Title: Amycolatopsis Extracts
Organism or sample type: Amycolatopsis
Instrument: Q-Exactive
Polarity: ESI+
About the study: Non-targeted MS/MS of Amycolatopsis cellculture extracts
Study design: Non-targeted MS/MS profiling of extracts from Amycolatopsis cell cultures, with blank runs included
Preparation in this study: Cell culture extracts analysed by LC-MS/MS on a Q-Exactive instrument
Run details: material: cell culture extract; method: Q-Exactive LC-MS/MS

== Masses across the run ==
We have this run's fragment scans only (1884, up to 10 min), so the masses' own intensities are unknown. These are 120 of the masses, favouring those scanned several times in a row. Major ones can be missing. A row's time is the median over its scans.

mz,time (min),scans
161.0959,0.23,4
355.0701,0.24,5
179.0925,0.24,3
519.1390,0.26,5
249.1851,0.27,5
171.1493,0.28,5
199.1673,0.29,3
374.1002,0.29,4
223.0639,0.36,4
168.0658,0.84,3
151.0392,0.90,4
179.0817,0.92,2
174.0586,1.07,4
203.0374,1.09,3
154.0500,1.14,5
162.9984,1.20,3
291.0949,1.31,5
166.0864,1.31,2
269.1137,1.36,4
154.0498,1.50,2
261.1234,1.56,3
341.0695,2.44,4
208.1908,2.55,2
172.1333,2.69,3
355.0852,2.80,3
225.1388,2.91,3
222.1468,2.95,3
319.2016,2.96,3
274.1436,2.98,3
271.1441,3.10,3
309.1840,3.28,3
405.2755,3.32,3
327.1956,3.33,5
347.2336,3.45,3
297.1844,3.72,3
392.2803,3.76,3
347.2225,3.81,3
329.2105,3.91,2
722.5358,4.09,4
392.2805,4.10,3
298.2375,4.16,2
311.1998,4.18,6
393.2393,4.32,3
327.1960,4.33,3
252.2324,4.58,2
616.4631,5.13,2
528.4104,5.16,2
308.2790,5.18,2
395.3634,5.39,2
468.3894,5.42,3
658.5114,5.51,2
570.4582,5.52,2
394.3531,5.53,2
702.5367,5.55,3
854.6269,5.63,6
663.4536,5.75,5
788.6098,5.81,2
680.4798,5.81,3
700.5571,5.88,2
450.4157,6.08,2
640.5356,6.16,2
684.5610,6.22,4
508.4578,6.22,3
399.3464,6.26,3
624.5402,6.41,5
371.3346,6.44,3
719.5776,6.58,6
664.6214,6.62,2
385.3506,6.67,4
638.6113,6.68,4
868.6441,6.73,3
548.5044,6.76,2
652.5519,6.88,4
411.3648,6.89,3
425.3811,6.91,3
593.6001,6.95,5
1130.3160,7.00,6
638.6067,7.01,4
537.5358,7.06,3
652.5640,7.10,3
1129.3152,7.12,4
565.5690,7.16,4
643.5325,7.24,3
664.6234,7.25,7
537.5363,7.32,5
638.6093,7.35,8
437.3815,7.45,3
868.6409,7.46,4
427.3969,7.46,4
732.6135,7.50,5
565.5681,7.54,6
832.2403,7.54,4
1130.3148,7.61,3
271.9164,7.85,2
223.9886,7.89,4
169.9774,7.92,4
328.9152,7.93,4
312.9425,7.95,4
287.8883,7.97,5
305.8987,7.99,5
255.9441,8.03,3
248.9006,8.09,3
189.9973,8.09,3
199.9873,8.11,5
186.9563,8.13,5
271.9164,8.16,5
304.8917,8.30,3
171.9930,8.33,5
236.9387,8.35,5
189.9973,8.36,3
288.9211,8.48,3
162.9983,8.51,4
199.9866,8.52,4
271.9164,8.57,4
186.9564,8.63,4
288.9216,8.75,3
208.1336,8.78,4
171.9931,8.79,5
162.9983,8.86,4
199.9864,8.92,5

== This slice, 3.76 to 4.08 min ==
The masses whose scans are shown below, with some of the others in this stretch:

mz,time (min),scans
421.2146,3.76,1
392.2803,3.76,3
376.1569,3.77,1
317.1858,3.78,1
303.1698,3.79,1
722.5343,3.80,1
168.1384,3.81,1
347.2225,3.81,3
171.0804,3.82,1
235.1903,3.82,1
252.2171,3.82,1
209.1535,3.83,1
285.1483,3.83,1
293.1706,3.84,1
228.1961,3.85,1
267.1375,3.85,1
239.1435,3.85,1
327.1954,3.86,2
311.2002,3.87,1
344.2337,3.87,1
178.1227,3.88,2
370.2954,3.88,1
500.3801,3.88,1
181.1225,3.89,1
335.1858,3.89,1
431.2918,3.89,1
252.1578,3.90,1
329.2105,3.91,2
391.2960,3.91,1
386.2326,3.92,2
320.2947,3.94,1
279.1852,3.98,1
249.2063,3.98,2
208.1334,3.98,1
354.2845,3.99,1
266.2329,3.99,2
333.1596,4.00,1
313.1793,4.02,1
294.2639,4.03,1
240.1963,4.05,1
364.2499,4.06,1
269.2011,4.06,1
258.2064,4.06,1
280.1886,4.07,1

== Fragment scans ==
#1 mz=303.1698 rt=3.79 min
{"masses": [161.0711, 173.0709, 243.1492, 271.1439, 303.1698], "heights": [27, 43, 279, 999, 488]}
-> Likely formula C17H22N2O3 ([M+H]+, ion C17H23N2O3+).
Assigned peaks: m/z 303.1698 precursor; m/z 271.1439 C16H19N2O2+ loss of CH4O; m/z 243.1492 C15H19N2O+ loss of C2H4O2; m/z 173.0709 C10H9N2O+

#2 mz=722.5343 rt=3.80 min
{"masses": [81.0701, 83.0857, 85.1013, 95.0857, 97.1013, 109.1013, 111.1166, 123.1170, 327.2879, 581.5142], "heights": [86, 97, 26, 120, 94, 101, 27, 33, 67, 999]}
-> Best ion formula, uncertain: C38H77NO9P+.
Assigned peaks: m/z 581.5142 C36H69O5+; m/z 327.2879 C20H39O3+; m/z 109.1013 C8H13+; m/z 97.1013 C7H13+; m/z 95.0857 C7H11+; m/z 83.0857 C6H11+; m/z 81.0701 C6H9+

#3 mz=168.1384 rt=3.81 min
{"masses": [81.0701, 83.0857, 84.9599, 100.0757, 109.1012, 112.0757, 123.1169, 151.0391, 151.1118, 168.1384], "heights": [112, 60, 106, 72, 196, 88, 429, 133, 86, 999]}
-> Likely formula C10H17NO ([M+H]+, ion C10H18NO+).
Structure candidates for C10H17NO [M+H]+, most likely first: 3,7-dimethylocta-2,6-dienamide, CC(C)=CCCC(C)=CC(N)=O (0.42); CC(C)=CC1C(C(N)=O)C1(C)C (0.03); something else (0.55)
Assigned peaks: m/z 168.1384 precursor; m/z 151.1118 C10H15O+ loss of NH3; m/z 123.1169 C9H15+ loss of CH3NO; m/z 112.0757 C6H10NO+ loss of C4H8; m/z 109.1012 C8H13+ loss of C2H5NO; m/z 100.0757 C5H10NO+ loss of C5H8; m/z 83.0857 C6H11+ loss of C4H7NO; m/z 81.0701 C6H9+ loss of C4H9NO

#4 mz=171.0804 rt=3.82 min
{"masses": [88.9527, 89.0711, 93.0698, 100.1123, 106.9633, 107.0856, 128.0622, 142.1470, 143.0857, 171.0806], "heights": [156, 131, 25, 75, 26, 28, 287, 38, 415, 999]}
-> Composition C12H11O+; not identified further.
Assigned peaks: m/z 171.0806 precursor; m/z 143.0857 C11H11+ loss of CO; m/z 128.0622 C10H8+•

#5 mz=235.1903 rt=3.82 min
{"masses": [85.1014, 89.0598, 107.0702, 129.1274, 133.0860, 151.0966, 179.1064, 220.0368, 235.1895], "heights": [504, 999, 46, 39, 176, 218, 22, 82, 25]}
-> Composition C12H27O4+; not identified further. Likely class: Organooxygen compounds.
Assigned peaks: m/z 235.1895 precursor; m/z 151.0966 C6H15O4+ loss of C6H12; m/z 133.0860 C6H13O3+; m/z 107.0702 C4H11O3+; m/z 89.0598 C4H9O2+; m/z 85.1014 C6H13+

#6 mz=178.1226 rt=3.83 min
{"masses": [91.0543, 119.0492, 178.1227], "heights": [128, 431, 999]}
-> Composition C11H16NO+; not identified further.
Structure candidates for C11H16NO [M]+, most likely first: trimethyl(phenacyl)azanium, C[N+](C)(C)CC(=O)c1ccccc1 (0.28); (2-formylphenyl)methyl-trimethylazanium, C[N+](C)(C)Cc1ccccc1C=O (0.18); [(E)-2-(4-hydroxyphenyl)ethenyl]-trimethylazanium, C[N+](C)(C)C=Cc1ccc(O)cc1 (0.13); trimethyl-(4-methylbenzoyl)azanium, Cc1ccc(C(=O)[N+](C)(C)C)cc1 (0.05); something else (0.36)
Assigned peaks: m/z 178.1227 precursor; m/z 119.0492 C8H7O+ loss of C3H9N; m/z 91.0543 C7H7+ loss of C4H9NO

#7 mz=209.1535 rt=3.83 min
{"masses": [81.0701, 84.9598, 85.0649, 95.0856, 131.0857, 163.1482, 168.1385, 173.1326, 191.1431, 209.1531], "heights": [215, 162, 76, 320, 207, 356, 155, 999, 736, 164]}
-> Composition C13H21O2+; not identified further. May be an in-source fragment.
Assigned peaks: m/z 209.1531 precursor; m/z 191.1431 C13H19O+ loss of H2O; m/z 173.1326 C13H17+ loss of 2 H2O; m/z 163.1482 C12H19+ loss of CH2O2; m/z 131.0857 C10H11+; m/z 95.0856 C7H11+; m/z 85.0649 C5H9O+; m/z 81.0701 C6H9+

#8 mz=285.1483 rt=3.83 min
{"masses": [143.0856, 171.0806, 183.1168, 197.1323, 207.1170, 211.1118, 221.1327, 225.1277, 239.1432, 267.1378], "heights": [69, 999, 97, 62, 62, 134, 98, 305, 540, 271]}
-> Composition C18H21O3+; not identified further.
Assigned peaks: m/z 267.1378 C18H19O2+ loss of H2O; m/z 239.1432 C17H19O+ loss of CH2O2; m/z 225.1277 C16H17O+ loss of C2H4O2; m/z 221.1327 C17H17+ loss of CH2O2 + H2O; m/z 211.1118 C15H15O+ loss of C3H6O2; m/z 207.1170 C16H15+ loss of C2H6O3; m/z 197.1323 C15H17+ loss of C3H4O3; m/z 183.1168 C14H15+; m/z 171.0806 C12H11O+; m/z 143.0856 C11H11+

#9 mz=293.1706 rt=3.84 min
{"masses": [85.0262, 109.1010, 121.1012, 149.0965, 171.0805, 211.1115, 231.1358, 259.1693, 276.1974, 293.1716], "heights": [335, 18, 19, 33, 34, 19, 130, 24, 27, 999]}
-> Low-mass fragments fit 121.1012 C9H13+, 109.1010 C8H13+.

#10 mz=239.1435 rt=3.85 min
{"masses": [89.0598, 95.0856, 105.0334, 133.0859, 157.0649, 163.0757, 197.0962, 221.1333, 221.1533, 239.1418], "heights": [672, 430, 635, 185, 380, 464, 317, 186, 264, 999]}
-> Best ion formula, uncertain: C17H19O+. The call may need more than this one scan.
Assigned peaks: m/z 239.1418 precursor; m/z 221.1333 C17H17+ loss of H2O; m/z 197.0962 C14H13O+ loss of C3H6; m/z 157.0649 C11H9O+ loss of C6H10; m/z 105.0334 C7H5O+; m/z 95.0856 C7H11+

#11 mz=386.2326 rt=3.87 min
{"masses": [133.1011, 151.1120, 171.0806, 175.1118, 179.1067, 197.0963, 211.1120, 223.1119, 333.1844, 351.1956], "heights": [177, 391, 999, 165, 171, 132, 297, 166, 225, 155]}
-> Composition C23H32NO4+; not identified further.
Assigned peaks: m/z 351.1956 C23H27O3+ loss of H2O + NH3; m/z 333.1844 C23H25O2+ loss of 2 H2O + NH3; m/z 223.1119 C16H15O+; m/z 211.1120 C15H15O+; m/z 197.0963 C14H13O+; m/z 179.1067 C11H15O2+; m/z 175.1118 C12H15O+; m/z 171.0806 C12H11O+; m/z 151.1120 C10H15O+; m/z 133.1011 C10H13+

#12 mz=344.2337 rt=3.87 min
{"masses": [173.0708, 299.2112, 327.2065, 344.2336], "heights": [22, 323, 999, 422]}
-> Likely formula C20H29N3O2 ([M+H]+, ion C20H30N3O2+).
Assigned peaks: m/z 344.2336 precursor; m/z 327.2065 C20H27N2O2+ loss of NH3; m/z 299.2112 C19H27N2O+ loss of CH3NO

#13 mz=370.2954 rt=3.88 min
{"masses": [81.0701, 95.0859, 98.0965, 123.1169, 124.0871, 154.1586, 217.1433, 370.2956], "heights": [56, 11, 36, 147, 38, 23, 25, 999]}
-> Composition C21H40NO4+; not identified further.
Assigned peaks: m/z 370.2956 precursor; m/z 217.1433 C11H21O4+; m/z 154.1586 C10H20N+; m/z 123.1169 C9H15+; m/z 98.0965 C6H12N+; m/z 95.0859 C7H11+; m/z 81.0701 C6H9+

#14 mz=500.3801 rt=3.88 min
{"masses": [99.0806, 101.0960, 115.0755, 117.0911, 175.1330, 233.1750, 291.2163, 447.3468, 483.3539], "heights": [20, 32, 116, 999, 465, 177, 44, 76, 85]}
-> Likely PPG (8), CC(O)COC(C)COC(C)COC(C)COC(C)COC(C)COC(C)COC(C)CO (C24H50O9, [M+NH4]+). Likely class: Organooxygen compounds.
Structure candidates for C24H50O9 [M+NH4]+, most likely first: PPG (8), CC(O)COC(C)COC(C)COC(C)COC(C)COC(C)COC(C)COC(C)CO (0.77); OCCCOCCCOCCCOCCCOCCCOCCCOCCCOCCCO (0.05); CC(O)COC(C)COC(C)COC(C)COCC(C)OCC(C)OCC(C)OCC(C)O (0.04); something else (0.14)
Assigned peaks: m/z 483.3539 C24H51O9+ loss of NH3; m/z 233.1750 C12H25O4+; m/z 175.1330 C9H19O3+; m/z 117.0911 C6H13O2+; m/z 115.0755 C6H11O2+

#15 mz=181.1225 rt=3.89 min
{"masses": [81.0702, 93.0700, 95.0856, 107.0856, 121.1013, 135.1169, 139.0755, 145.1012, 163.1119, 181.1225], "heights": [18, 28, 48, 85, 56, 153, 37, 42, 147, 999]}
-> [M+H]+ of Dihydroactinidiolide (C11H16O2); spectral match. CC1(C)CCCC2(C)OC(=O)C=C12 Regioisomers cannot be ruled out by MS2. Class: Organoheterocyclic compounds / Benzofurans.
Assigned peaks: m/z 181.1225 precursor; m/z 163.1119 C11H15O+ loss of H2O; m/z 145.1012 C11H13+ loss of 2 H2O; m/z 139.0755 C8H11O2+ loss of C3H6; m/z 135.1169 C10H15+ loss of CH2O2; m/z 121.1013 C9H13+ loss of C2H4O2; m/z 107.0856 C8H11+ loss of C3H6O2; m/z 95.0856 C7H11+ loss of C4H6O2; m/z 93.0700 C7H9+ loss of C4H8O2; m/z 81.0702 C6H9+

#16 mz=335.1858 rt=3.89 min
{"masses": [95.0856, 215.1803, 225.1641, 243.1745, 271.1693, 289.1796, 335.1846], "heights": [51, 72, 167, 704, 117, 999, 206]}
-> Likely formula C19H26O5 ([M+H]+, ion C19H27O5+).
Assigned peaks: m/z 335.1846 precursor; m/z 289.1796 C18H25O3+ loss of CH2O2; m/z 271.1693 C18H23O2+ loss of CH2O2 + H2O; m/z 243.1745 C17H23O+ loss of C2H4O4; m/z 225.1641 C17H21+; m/z 215.1803 C16H23+; m/z 95.0856 C7H11+

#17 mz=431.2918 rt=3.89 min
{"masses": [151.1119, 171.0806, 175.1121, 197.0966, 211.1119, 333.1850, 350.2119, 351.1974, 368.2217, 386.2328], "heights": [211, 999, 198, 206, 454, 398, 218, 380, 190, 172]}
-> Losses from the precursor: C2H7N to 386.2328. Candidate ion formulas, none certain: C25H39N2O4+, score 0.10.

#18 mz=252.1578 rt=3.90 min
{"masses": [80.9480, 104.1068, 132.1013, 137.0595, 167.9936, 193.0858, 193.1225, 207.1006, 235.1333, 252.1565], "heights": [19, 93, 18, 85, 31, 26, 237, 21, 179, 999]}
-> Candidate ion formulas, none certain: C14H22NO3+, score 0.75. Under C14H22NO3+: assigned ions: 235.1333 C14H19O3+, 207.1006 C12H15O3+, 193.1225 C12H17O2+, 193.0858 C11H13O3+, 137.0595 C8H9O2+, 132.1013 C6H14NO2+, 104.1068 C5H14NO+.

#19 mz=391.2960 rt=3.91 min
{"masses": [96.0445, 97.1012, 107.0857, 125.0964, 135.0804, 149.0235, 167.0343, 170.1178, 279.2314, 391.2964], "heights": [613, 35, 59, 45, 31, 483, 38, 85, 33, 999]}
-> Best ion formula, uncertain: C23H39N2O3+. A better scan would help confirm this.
Assigned peaks: m/z 391.2964 precursor; m/z 279.2314 C18H31O2+; m/z 170.1178 C9H16NO2+; m/z 149.0235 C8H5O3+; m/z 135.0804 C9H11O+; m/z 125.0964 C8H13O+; m/z 107.0857 C8H11+; m/z 97.1012 C7H13+; m/z 96.0445 C5H6NO+

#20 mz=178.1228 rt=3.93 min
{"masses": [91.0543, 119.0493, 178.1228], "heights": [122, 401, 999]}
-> Composition C11H16NO+; not identified further.
Structure candidates for C11H16NO [M]+, most likely first: trimethyl(phenacyl)azanium, C[N+](C)(C)CC(=O)c1ccccc1 (0.28); (2-formylphenyl)methyl-trimethylazanium, C[N+](C)(C)Cc1ccccc1C=O (0.18); [(E)-2-(4-hydroxyphenyl)ethenyl]-trimethylazanium, C[N+](C)(C)C=Cc1ccc(O)cc1 (0.13); trimethyl-(4-methylbenzoyl)azanium, Cc1ccc(C(=O)[N+](C)(C)C)cc1 (0.05); something else (0.36)
Assigned peaks: m/z 178.1228 precursor; m/z 119.0493 C8H7O+ loss of C3H9N; m/z 91.0543 C7H7+ loss of C4H9NO

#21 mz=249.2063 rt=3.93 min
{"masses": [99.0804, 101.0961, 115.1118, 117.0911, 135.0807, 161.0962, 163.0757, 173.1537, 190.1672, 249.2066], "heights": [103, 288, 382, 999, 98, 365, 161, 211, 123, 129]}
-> Likely formula C13H28O4 ([M+H]+, ion C13H29O4+). Likely class: Organooxygen compounds.
Assigned peaks: m/z 249.2066 precursor; m/z 173.1537 C10H21O2+ loss of C3H8O2; m/z 117.0911 C6H13O2+; m/z 115.1118 C7H15O+; m/z 101.0961 C6H13O+; m/z 99.0804 C6H11O+

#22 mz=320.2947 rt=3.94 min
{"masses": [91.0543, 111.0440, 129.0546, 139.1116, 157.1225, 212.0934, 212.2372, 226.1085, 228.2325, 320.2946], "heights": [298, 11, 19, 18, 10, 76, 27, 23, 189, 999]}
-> Likely formula C21H38NO ([M]+, ion C21H38NO+). Likely class: Benzene and substituted derivatives.
Structure candidates for C21H38NO [M]+, most likely first: benzyl-(12-hydroxydodecyl)-dimethylazanium, C[N+](C)(CCCCCCCCCCCCO)Cc1ccccc1 (0.48); benzyl-(2-hydroxydodecyl)-dimethylazanium, CCCCCCCCCCC(O)C[N+](C)(C)Cc1ccccc1 (0.12); benzyl-(11-hydroxydodecyl)-dimethylazanium, CC(O)CCCCCCCCCC[N+](C)(C)Cc1ccccc1 (0.10); something else (0.30)
Assigned peaks: m/z 320.2946 precursor; m/z 228.2325 C14H30NO+ loss of C7H8; m/z 212.2372 C14H30N+; m/z 139.1116 C9H15O+; m/z 91.0543 C7H7+

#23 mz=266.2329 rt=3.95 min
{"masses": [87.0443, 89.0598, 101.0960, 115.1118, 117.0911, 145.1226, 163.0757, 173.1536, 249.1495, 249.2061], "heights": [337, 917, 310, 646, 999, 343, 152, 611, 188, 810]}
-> Elutes with scan 21, and together they fit one molecule, C13H28O4, as [M+H]+ there and [M+NH4]+ here. That would make the ion C13H32NO4+.
Structure candidates for C13H28O4 [M+NH4]+, most likely first: 3-[3-(3-butoxypropoxy)propoxy]propan-1-ol, CCCCOCCCOCCCOCCCO (0.23); Tri(propylene glycol) butyl ether, CCCCOCC(C)OCC(C)OCC(C)O (0.05); something else (0.72)
Assigned peaks: m/z 249.2061 C13H29O4+ loss of NH3; m/z 173.1536 C10H21O2+; m/z 145.1226 C8H17O2+; m/z 117.0911 C6H13O2+; m/z 115.1118 C7H15O+; m/z 101.0960 C6H13O+; m/z 89.0598 C4H9O2+; m/z 87.0443 C4H7O2+

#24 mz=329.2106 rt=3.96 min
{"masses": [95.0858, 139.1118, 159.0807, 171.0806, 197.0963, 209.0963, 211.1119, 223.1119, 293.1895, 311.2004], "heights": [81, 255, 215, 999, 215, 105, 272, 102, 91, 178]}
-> Composition C21H29O3+; not identified further.
Assigned peaks: m/z 311.2004 C21H27O2+ loss of H2O; m/z 293.1895 C21H25O+ loss of 2 H2O; m/z 211.1119 C15H15O+; m/z 197.0963 C14H13O+; m/z 171.0806 C12H11O+; m/z 159.0807 C11H11O+; m/z 139.1118 C9H15O+; m/z 95.0858 C7H11+

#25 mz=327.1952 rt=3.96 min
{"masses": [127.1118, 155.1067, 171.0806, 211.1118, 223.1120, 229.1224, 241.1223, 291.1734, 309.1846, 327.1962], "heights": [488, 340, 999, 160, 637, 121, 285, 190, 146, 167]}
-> Composition C21H27O3+; not identified further.
Assigned peaks: m/z 327.1962 precursor; m/z 309.1846 C21H25O2+ loss of H2O; m/z 291.1734 C21H23O+ loss of 2 H2O; m/z 241.1223 C16H17O2+ loss of C5H10O; m/z 229.1224 C15H17O2+ loss of C6H10O; m/z 223.1120 C16H15O+; m/z 211.1118 C15H15O+; m/z 171.0806 C12H11O+; m/z 155.1067 C9H15O2+; m/z 127.1118 C8H15O+

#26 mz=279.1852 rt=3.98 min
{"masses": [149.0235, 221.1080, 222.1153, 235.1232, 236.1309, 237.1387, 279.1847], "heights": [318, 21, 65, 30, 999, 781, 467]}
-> Composition C19H23N2+; not identified further.
Assigned peaks: m/z 279.1847 precursor; m/z 237.1387 C16H17N2+ loss of C3H6; m/z 236.1309 C16H16N2+•

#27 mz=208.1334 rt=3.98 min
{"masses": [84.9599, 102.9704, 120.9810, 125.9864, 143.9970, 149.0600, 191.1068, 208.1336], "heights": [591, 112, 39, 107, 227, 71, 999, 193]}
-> Composition C12H18NO2+; not identified further.

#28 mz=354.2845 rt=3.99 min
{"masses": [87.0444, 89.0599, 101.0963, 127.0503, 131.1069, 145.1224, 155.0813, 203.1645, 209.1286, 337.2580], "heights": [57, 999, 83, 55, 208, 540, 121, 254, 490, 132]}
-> Best ion formula, uncertain: C17H40NO6+. A better scan would help confirm this.
Structure candidates for C17H36O6 [M+NH4]+, most likely first: CCOCC(C)OCC(C)OCC(C)OCC(C)OCC(C)O (0.31); CCOC(C)COC(C)COC(C)COC(C)COC(C)CO (0.05); something else (0.64)
Assigned peaks: m/z 337.2580 C17H37O6+ loss of NH3; m/z 145.1224 C8H17O2+; m/z 131.1069 C7H15O2+; m/z 101.0963 C6H13O+; m/z 89.0599 C4H9O2+; m/z 87.0444 C4H7O2+

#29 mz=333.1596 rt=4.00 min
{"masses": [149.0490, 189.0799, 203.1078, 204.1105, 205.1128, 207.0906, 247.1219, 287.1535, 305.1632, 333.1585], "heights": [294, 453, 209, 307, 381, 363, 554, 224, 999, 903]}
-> Likely formula C21H20N2O2 ([M+H]+, ion C21H21N2O2+).
Assigned peaks: m/z 333.1585 precursor; m/z 305.1632 C20H21N2O+ loss of CO; m/z 287.1535 C20H19N2+ loss of CH2O2; m/z 247.1219 C17H15N2+ loss of C4H6O2; m/z 207.0906 C14H11N2+; m/z 203.1078 C13H15O2+; m/z 189.0799 C11H11NO2+•

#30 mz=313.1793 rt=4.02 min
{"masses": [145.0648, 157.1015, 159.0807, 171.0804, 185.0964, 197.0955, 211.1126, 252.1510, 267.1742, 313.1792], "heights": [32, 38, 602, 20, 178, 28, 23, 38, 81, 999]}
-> Composition C20H25O3+; not identified further. Likely class: Prenol lipids.
Assigned peaks: m/z 313.1792 precursor; m/z 267.1742 C19H23O+ loss of CH2O2; m/z 197.0955 C14H13O+; m/z 185.0964 C13H13O+; m/z 159.0807 C11H11O+; m/z 157.1015 C12H13+; m/z 145.0648 C10H9O+

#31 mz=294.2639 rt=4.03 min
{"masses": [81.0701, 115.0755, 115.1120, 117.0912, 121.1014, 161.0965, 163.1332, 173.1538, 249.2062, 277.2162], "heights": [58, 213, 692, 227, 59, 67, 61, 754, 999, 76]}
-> Likely formula C15H32O4 ([M+NH4]+, ion C15H36NO4+).
Structure candidates for C15H32O4 [M+NH4]+, most likely first: 1-[2-[2-(2-ethoxypropoxy)propoxy]propoxy]butane, CCCCOCC(C)OCC(C)OCC(C)OCC (0.11); something else (0.89)
Assigned peaks: m/z 249.2062 C13H29O4+ loss of C2H7N; m/z 163.1332 C8H19O3+; m/z 121.1014 C9H13+; m/z 117.0912 C6H13O2+; m/z 115.1120 C7H15O+; m/z 115.0755 C6H11O2+; m/z 81.0701 C6H9+

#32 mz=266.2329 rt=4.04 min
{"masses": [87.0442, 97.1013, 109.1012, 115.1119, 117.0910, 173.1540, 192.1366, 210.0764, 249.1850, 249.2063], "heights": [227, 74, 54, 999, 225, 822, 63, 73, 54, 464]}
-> Elutes with scan 21, and together they fit one molecule, C13H28O4, as [M+H]+ there and [M+NH4]+ here. [M+NH4]+ of C13H28O4; best candidate, uncertain: Tri(propylene glycol) butyl ether, CCCCOCC(C)OCC(C)OCC(C)O. Likely class: Organooxygen compounds.
Structure candidates for C13H28O4 [M+NH4]+, most likely first: Tri(propylene glycol) butyl ether, CCCCOCC(C)OCC(C)OCC(C)O (0.69); 3-[3-(3-butoxypropoxy)propoxy]propan-1-ol, CCCCOCCCOCCCOCCCO (0.08); something else (0.23)
Assigned peaks: m/z 249.2063 C13H29O4+ loss of NH3; m/z 173.1540 C10H21O2+; m/z 117.0910 C6H13O2+; m/z 115.1119 C7H15O+; m/z 109.1012 C8H13+; m/z 97.1013 C7H13+; m/z 87.0442 C4H7O2+

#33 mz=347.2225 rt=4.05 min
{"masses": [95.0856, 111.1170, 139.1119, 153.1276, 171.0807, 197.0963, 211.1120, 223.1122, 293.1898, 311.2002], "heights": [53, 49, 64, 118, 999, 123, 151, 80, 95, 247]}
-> Likely formula C21H30O4 ([M+H]+, ion C21H31O4+).
Assigned peaks: m/z 311.2002 C21H27O2+ loss of 2 H2O; m/z 293.1898 C21H25O+ loss of 3 H2O; m/z 171.0807 C12H11O+; m/z 153.1276 C10H17O+; m/z 139.1119 C9H15O+; m/z 111.1170 C8H15+; m/z 95.0856 C7H11+

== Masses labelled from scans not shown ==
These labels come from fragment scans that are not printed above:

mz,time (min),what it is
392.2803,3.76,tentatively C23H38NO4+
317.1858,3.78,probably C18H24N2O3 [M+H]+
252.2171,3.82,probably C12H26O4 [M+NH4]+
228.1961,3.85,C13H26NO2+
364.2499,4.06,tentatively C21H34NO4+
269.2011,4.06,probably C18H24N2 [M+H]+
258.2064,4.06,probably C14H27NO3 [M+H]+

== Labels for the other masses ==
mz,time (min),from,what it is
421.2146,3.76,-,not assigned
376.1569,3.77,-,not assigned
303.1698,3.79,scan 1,probably C17H22N2O3 [M+H]+
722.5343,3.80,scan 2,tentatively C38H77NO9P+
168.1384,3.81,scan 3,probably C10H17NO [M+H]+
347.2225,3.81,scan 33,probably C21H30O4 [M+H]+
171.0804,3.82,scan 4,C12H11O+
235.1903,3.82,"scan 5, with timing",probably [M+H]+ of the molecule that gives 252.2171 (C12H26O4)
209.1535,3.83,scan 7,C13H21O2+
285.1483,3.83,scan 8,C18H21O3+
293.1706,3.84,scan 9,not assigned
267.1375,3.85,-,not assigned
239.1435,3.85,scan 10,tentatively C17H19O+
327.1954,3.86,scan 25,C21H27O3+
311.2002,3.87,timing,probably [M+H-2H2O]+ of the molecule that gives 347.2225 (C21H30O4)
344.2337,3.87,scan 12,probably C20H29N3O2 [M+H]+
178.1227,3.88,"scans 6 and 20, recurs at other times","C11H16NO+ (perhaps background, or a peak's tail)"
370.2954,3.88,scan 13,C21H40NO4+
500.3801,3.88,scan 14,"likely PPG (8), C24H50O9 [M+NH4]+, usually a lab contaminant"
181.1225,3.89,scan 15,"putatively Dihydroactinidiolide, C11H16O2 [M+H]+"
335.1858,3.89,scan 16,probably C19H26O5 [M+H]+
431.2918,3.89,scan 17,not assigned
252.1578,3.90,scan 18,not assigned
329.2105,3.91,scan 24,C21H29O3+
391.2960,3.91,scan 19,tentatively C23H39N2O3+
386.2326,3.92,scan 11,C23H32NO4+
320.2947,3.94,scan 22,probably C21H38NO [M]+
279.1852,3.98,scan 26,C19H23N2+
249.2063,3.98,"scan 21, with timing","probably [M+H]+ of the molecule that gives 266.2329 (tentatively Tri(propylene glycol) butyl ether), usually a lab contaminant"
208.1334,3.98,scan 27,probably C12H18NO2+
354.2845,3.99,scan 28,tentatively C17H40NO6+
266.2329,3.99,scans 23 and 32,"tentatively Tri(propylene glycol) butyl ether, C13H28O4 [M+NH4]+, usually a lab contaminant"
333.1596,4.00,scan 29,probably C21H20N2O2 [M+H]+
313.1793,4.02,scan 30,C20H25O3+
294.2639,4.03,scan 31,probably C15H32O4 [M+NH4]+
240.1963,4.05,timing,probably [M+H-H2O]+ of the molecule that gives 258.2064 (C14H27NO3)
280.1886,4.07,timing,probably [M+Na]+ of the molecule that gives 258.2064 (C14H27NO3)

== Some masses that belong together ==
- At 3.81 min, 2 masses probably come from one molecule, C21H30O4: 347.2225 [M+H]+ and 311.2002 [M+H-2H2O]+.
- At 3.82 min, 2 masses probably come from one molecule, C12H26O4: 252.2171 [M+NH4]+ and 235.1903 [M+H]+.
- At 3.99 min, 2 masses probably come from one molecule, tentatively Tri(propylene glycol) butyl ether (C13H28O4), usually a lab contaminant: 266.2329 [M+NH4]+ and 249.2063 [M+H]+.
- At 4.06 min, 3 masses probably come from one molecule, C14H27NO3: 258.2064 [M+H]+, 280.1886 [M+Na]+ and 240.1963 [M+H-H2O]+.